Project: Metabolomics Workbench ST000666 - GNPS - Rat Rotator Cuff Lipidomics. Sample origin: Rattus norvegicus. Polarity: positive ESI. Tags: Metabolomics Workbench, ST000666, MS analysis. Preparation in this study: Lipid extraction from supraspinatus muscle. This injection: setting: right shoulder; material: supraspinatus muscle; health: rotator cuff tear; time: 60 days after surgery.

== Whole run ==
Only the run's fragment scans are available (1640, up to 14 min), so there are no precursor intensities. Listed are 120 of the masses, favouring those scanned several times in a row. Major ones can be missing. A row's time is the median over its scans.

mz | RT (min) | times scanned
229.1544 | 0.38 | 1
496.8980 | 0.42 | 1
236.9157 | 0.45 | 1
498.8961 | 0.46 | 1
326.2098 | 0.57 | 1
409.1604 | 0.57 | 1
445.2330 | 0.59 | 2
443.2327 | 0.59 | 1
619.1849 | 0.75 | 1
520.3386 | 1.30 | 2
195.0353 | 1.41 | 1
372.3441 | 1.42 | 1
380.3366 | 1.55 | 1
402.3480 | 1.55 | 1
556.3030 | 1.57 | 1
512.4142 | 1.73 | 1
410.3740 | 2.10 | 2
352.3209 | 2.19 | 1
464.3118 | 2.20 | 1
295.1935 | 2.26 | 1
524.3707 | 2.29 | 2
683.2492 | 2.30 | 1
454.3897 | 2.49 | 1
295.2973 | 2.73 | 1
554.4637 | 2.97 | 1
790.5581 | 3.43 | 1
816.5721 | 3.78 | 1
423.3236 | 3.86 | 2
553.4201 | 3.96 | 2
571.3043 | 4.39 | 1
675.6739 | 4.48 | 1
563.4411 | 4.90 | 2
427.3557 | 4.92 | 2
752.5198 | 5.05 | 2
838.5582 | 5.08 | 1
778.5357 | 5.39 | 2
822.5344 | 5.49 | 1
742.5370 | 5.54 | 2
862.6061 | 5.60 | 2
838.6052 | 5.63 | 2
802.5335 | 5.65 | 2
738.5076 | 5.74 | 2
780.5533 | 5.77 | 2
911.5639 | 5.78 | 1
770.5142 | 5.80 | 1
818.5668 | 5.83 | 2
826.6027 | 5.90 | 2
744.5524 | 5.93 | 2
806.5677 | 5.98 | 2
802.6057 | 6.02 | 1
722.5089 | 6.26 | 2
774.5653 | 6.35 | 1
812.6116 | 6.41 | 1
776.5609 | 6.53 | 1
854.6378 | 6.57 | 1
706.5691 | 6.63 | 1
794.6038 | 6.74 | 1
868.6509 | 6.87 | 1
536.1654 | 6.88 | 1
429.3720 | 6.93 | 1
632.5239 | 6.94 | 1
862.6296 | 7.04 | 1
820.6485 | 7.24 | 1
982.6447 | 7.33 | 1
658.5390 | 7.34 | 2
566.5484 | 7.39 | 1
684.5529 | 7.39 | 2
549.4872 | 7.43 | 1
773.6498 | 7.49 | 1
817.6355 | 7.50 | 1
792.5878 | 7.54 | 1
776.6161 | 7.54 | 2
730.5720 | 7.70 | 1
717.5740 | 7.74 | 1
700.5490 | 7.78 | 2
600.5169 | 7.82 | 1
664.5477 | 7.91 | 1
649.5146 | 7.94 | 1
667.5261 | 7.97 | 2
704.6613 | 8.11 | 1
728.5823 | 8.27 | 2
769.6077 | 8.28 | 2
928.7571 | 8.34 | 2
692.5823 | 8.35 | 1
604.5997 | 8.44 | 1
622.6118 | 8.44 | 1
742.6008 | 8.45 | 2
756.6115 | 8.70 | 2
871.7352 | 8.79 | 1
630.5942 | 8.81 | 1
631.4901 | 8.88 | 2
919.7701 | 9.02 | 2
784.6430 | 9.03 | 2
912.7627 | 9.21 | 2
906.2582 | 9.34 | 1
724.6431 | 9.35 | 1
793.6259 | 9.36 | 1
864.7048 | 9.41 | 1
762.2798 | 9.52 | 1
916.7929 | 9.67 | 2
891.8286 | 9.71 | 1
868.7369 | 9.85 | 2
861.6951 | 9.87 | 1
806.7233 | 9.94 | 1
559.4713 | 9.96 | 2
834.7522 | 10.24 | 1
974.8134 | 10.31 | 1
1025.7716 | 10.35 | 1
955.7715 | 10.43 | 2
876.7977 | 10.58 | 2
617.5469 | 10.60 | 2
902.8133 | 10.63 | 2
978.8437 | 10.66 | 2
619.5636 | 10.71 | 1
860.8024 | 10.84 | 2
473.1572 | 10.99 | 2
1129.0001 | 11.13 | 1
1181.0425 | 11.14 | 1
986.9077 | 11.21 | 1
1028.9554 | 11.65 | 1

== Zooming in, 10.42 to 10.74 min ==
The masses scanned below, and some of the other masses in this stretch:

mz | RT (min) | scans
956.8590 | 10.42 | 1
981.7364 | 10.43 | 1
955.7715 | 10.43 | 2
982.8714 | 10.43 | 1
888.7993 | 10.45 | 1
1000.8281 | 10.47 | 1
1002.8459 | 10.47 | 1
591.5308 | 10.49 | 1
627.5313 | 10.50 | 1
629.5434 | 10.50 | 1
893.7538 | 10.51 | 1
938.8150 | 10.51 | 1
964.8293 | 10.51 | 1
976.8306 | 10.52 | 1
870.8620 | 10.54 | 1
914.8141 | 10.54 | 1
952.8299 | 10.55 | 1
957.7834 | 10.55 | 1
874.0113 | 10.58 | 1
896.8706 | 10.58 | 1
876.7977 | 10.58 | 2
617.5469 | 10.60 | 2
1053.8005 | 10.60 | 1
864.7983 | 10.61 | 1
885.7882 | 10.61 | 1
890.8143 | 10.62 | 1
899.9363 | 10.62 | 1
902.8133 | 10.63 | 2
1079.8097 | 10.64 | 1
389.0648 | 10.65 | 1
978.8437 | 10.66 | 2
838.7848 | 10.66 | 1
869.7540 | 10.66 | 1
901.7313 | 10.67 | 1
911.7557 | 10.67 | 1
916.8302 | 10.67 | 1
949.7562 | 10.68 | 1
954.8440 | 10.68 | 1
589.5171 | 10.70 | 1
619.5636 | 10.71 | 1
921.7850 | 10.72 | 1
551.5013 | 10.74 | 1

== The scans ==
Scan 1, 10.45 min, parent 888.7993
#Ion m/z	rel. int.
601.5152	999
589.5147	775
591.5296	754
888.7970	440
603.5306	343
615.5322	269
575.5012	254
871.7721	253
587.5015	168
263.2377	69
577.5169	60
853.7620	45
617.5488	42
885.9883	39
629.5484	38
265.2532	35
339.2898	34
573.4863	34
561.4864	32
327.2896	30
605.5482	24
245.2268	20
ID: [M+NH4]+ of TG 53:3, C56H102O6 (rule-based lipid annotation).
Annotated peaks:
  263.2377: C18H31O+
  575.5012: C37H67O4+
  577.5169: C37H69O4+
  587.5015: C38H67O4+
  615.5322: C40H71O4+
  617.5488: C40H73O4+
  853.7620: C56H101O5+
  871.7721: C56H103O6+
  888.7970: C56H106NO6+ precursor

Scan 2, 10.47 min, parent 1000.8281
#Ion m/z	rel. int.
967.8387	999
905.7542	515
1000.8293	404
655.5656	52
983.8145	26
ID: Tentative composition C65H110NO6+.

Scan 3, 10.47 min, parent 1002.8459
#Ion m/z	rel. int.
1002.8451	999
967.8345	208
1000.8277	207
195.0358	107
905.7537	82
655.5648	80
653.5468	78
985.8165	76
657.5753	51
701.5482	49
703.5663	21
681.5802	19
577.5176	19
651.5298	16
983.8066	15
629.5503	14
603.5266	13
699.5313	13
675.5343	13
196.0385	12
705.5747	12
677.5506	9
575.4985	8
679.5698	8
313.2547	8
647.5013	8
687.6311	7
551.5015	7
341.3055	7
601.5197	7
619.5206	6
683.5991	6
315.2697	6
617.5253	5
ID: Tentative composition C65H112NO6+.

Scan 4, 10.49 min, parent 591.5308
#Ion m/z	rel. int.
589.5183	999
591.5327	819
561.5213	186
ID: Tentative formulas, best first: C38H71O4+ 0.24. Neutral losses: CH2O to 561.5213.

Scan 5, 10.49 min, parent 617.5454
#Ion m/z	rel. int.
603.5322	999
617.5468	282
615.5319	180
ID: Tentative composition C38H74NaO4+. (p = 0.54).
Annotated peaks:
  603.5322: C37H72NaO4+
  617.5468: C38H74NaO4+ precursor
Ranked candidates for C38H74O4 [M+Na]+:
  Glycol distearate, CCCCCCCCCCCCCCCCCC(=O)OCCOC(=O)CCCCCCCCCCCCCCCCC: 0.26
  other: 0.74

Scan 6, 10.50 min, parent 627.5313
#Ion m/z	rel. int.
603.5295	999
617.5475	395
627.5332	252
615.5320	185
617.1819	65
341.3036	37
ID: Reads as inorganic or metal-containing ion. (p = 0.80)

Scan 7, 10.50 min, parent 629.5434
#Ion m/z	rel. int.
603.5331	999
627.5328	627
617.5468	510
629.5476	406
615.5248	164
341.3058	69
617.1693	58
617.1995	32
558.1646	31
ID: Reads as inorganic or metal-containing ion. (p = 0.80)

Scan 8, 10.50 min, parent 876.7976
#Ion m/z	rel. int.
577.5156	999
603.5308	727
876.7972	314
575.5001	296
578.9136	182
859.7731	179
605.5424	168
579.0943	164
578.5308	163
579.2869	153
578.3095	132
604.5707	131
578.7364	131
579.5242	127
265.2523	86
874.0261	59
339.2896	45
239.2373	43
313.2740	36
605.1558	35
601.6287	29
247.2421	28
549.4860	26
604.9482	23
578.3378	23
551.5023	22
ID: triacylglycerol; TG 52:2; C55H102O6; [M+NH4]+.
Annotated peaks:
  239.2373: C16H31O+
  265.2523: C18H33O+
  339.2896: C21H39O3+
  604.5707: C39H74NO3+
  859.7731: C55H103O6+
  876.7972: C55H106NO6+ precursor

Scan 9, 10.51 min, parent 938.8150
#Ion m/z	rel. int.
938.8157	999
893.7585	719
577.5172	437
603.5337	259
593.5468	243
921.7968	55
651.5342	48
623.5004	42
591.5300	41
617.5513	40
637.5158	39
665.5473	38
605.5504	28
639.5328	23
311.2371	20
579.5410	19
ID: triacylglycerol; TG 57:6; C60H104O6; [M+NH4]+.
Annotated peaks:
  577.5172: C37H69O4+
  603.5337: C39H71O4+
  617.5513: C40H73O4+
  623.5004: C41H67O4+
  637.5158: C42H69O4+
  651.5342: C43H71O4+
  665.5473: C44H73O4+
  893.7585: C58H101O6+
  921.7968: C60H105O6+
  938.8157: C60H108NO6+ precursor

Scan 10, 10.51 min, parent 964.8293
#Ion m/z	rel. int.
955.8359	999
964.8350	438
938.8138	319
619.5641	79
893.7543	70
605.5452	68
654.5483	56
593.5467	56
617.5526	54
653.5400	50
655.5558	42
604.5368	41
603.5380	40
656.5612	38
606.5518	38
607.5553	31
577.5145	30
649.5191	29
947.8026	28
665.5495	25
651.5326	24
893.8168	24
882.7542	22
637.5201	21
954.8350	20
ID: Tentative composition C62H110NO6+. Much of the strong signal is not assigned to this ion.

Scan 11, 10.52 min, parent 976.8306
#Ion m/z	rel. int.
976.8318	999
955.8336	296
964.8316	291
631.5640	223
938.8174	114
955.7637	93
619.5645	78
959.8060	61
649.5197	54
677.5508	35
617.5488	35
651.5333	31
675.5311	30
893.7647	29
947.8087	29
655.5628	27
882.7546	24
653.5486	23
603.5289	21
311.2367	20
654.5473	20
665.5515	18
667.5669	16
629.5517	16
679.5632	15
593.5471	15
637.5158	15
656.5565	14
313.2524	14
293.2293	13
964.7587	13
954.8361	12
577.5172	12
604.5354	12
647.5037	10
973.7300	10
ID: Composition C63H110NO6+; not identified further. (p = 0.95). Class: Glycerolipids.
Annotated peaks:
  311.2367: C22H31O+
  313.2524: C22H33O+
  577.5172: C37H69O4+
  617.5488: C40H73O4+
  619.5645: C40H75O4+
  629.5517: C41H73O4+
  631.5640: C41H75O4+
  637.5158: C42H69O4+
  649.5197: C43H69O4+
  651.5333: C43H71O4+
  653.5486: C43H73O4+
  654.5473: C42H72NO4+
  655.5628: C43H75O4+
  665.5515: C44H73O4+
  667.5669: C44H75O4+
  677.5508: C45H73O4+
  679.5632: C45H75O4+
  882.7546: C56H100NO6+
  893.7647: C58H101O6+
  938.8174: C60H108NO6+
  947.8087: C62H107O6+
  959.8060: C63H107O6+
  976.8318: C63H110NO6+ precursor

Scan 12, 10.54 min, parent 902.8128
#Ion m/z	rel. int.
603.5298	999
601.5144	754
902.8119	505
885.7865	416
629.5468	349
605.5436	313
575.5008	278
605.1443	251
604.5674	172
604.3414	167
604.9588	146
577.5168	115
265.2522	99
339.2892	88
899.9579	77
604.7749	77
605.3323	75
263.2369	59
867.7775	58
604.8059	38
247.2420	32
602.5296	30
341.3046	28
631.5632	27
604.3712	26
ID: Lipid: TG 54:3 (C57H104O6, [M+NH4]+).
Annotated peaks:
  263.2369: C18H31O+
  265.2522: C18H33O+
  339.2892: C21H39O3+
  575.5008: C37H67O4+
  577.5168: C37H69O4+
  604.5674: C39H74NO3+
  867.7775: C57H103O5+
  885.7865: C57H105O6+
  902.8119: C57H108NO6+ precursor

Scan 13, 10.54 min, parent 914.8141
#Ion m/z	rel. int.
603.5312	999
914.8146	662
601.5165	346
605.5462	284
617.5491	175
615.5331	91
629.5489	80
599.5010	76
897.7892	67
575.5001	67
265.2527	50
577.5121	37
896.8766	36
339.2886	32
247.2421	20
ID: Lipid: TG 55:4 (C58H104O6, [M+NH4]+).
Annotated peaks:
  265.2527: C18H33O+
  599.5010: C39H67O4+
  601.5165: C39H69O4+
  615.5331: C40H71O4+
  617.5491: C40H73O4+
  629.5489: C41H73O4+
  897.7892: C58H105O6+
  914.8146: C58H108NO6+ precursor

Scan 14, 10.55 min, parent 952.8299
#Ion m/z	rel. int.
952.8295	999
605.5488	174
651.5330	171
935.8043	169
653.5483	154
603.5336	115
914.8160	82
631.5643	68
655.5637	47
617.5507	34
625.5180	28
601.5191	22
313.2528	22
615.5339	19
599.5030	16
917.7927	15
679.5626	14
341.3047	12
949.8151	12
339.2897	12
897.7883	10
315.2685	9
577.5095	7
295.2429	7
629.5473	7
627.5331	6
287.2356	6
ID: Composition C61H110NO6+; not identified further. (p = 1.00). Class: Glycerolipids.
Annotated peaks:
  295.2429: C22H31+
  313.2528: C22H33O+
  315.2685: C22H35O+
  339.2897: C21H39O3+
  341.3047: C21H41O3+
  599.5030: C39H67O4+
  601.5191: C39H69O4+
  603.5336: C39H71O4+
  605.5488: C39H73O4+
  615.5339: C40H71O4+
  617.5507: C40H73O4+
  625.5180: C41H69O4+
  631.5643: C41H75O4+
  651.5330: C43H71O4+
  653.5483: C43H73O4+
  655.5637: C43H75O4+
  679.5626: C45H75O4+
  897.7883: C58H105O6+
  914.8160: C58H108NO6+
  917.7927: C61H105O5+
  935.8043: C61H107O6+
  952.8295: C61H110NO6+ precursor

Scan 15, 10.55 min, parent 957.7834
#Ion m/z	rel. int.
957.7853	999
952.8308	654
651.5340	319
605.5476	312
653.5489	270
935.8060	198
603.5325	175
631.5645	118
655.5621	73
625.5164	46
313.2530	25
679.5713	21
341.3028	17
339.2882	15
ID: Tentative composition C61H104NaO6+. What was isolated is the M+2 isotope of that ion. (p = 0.72)

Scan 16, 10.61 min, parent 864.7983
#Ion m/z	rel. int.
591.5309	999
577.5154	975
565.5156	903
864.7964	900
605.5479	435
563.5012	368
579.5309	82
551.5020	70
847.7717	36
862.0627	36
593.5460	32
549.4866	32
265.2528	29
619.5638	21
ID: triacylglycerol; TG 51:1; C54H102O6; [M+NH4]+.
Annotated peaks:
  551.5020: C35H67O4+
  563.5012: C36H67O4+
  605.5479: C39H73O4+
  864.7964: C54H106NO6+ precursor

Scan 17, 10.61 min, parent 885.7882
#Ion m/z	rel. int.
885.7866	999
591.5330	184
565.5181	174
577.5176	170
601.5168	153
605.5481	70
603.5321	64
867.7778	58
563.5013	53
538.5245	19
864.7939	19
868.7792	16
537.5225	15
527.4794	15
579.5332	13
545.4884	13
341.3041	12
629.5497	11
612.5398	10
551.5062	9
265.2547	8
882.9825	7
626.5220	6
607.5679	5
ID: Appears at about the same time as scan 12, and together they fit one molecule, C57H104O6, as [M+NH4]+ there and [M+H]+ here. The ion is then C57H105O6+.
Annotated peaks:
  341.3041: C21H41O3+
  537.5225: C35H69O3+
  551.5062: C35H67O4+
  563.5013: C36H67O4+
  565.5181: C36H69O4+
  577.5176: C37H69O4+
  579.5332: C37H71O4+
  591.5330: C38H71O4+
  601.5168: C39H69O4+
  603.5321: C39H71O4+
  605.5481: C39H73O4+
  629.5497: C41H73O4+
  867.7778: C57H103O5+
  885.7866: C57H105O6+ precursor

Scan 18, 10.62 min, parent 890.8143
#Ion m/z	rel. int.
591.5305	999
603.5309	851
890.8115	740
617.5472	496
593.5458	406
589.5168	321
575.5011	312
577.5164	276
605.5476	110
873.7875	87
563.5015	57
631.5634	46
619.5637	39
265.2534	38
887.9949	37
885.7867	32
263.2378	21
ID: [M+NH4]+ of TG 53:2, C56H104O6 (rule-based lipid annotation).
Annotated peaks:
  563.5015: C36H67O4+
  575.5011: C37H67O4+
  577.5164: C37H69O4+
  589.5168: C38H69O4+
  605.5476: C39H73O4+
  617.5472: C40H73O4+
  631.5634: C41H75O4+
  873.7875: C56H105O6+
  890.8115: C56H108NO6+ precursor

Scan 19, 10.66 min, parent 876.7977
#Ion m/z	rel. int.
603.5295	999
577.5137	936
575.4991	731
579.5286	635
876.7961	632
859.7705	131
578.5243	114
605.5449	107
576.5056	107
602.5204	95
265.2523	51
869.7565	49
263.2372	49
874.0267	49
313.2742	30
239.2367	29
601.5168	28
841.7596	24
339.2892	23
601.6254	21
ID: Composition C55H106NO6+; not identified further. This scan alone may not settle the call.

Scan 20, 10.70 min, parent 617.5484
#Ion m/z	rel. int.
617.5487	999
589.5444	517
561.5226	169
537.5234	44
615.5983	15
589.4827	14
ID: Reads as inorganic or metal-containing ion. (p = 0.65)

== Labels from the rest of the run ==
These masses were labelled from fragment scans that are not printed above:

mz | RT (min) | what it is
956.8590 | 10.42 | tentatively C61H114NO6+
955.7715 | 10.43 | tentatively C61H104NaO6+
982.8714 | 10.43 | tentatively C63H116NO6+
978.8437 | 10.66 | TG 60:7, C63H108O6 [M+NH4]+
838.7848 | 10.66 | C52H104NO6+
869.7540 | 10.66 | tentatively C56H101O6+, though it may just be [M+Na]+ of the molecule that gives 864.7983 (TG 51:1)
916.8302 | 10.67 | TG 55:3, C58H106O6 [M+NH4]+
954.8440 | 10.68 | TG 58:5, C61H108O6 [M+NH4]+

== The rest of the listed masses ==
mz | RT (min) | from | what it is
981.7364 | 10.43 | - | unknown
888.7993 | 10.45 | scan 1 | TG 53:3, C56H102O6 [M+NH4]+
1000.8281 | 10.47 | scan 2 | tentatively C65H110NO6+
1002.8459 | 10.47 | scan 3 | tentatively C65H112NO6+
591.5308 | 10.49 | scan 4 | unknown
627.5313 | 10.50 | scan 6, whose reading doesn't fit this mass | unknown
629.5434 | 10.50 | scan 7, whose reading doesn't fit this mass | unknown
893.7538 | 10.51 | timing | probably [M+Na]+ of the molecule that gives 888.7993 (TG 53:3)
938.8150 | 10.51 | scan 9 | TG 57:6, C60H104O6 [M+NH4]+
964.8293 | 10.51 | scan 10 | tentatively C62H110NO6+ (the spectrum may be mixed)
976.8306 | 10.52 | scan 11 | C63H110NO6+
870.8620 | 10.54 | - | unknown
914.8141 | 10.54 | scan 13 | TG 55:4, C58H104O6 [M+NH4]+
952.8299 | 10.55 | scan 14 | C61H110NO6+
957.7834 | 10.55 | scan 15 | perhaps an isotope peak of C61H104NaO6+
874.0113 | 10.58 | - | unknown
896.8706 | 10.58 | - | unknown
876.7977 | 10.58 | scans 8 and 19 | TG 52:2, C55H102O6 [M+NH4]+
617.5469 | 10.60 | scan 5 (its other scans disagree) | tentatively C38H74NaO4+
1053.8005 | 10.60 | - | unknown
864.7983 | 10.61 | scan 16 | TG 51:1, C54H102O6 [M+NH4]+
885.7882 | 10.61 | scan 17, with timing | probably [M+H]+ of the molecule that gives 902.8133 (TG 54:3)
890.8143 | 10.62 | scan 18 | TG 53:2, C56H104O6 [M+NH4]+
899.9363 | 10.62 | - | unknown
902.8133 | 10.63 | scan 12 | TG 54:3, C57H104O6 [M+NH4]+
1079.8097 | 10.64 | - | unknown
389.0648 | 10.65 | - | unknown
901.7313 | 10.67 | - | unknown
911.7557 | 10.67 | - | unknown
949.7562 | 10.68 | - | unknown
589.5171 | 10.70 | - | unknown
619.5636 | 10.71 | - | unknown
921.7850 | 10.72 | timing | probably [M+Na]+ of the molecule that gives 916.8302 (TG 55:3)
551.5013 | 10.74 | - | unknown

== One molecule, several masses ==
- At 10.45 min, 2 masses probably come from one molecule, TG 53:3 (C56H102O6): 888.7993 [M+NH4]+ and 893.7538 [M+Na]+.
- At 10.63 min, 2 masses probably come from one molecule, TG 54:3 (C57H104O6): 902.8133 [M+NH4]+ and 885.7882 [M+H]+.
- At 10.67 min, 2 masses probably come from one molecule, TG 55:3 (C58H106O6): 916.8302 [M+NH4]+ and 921.7850 [M+Na]+.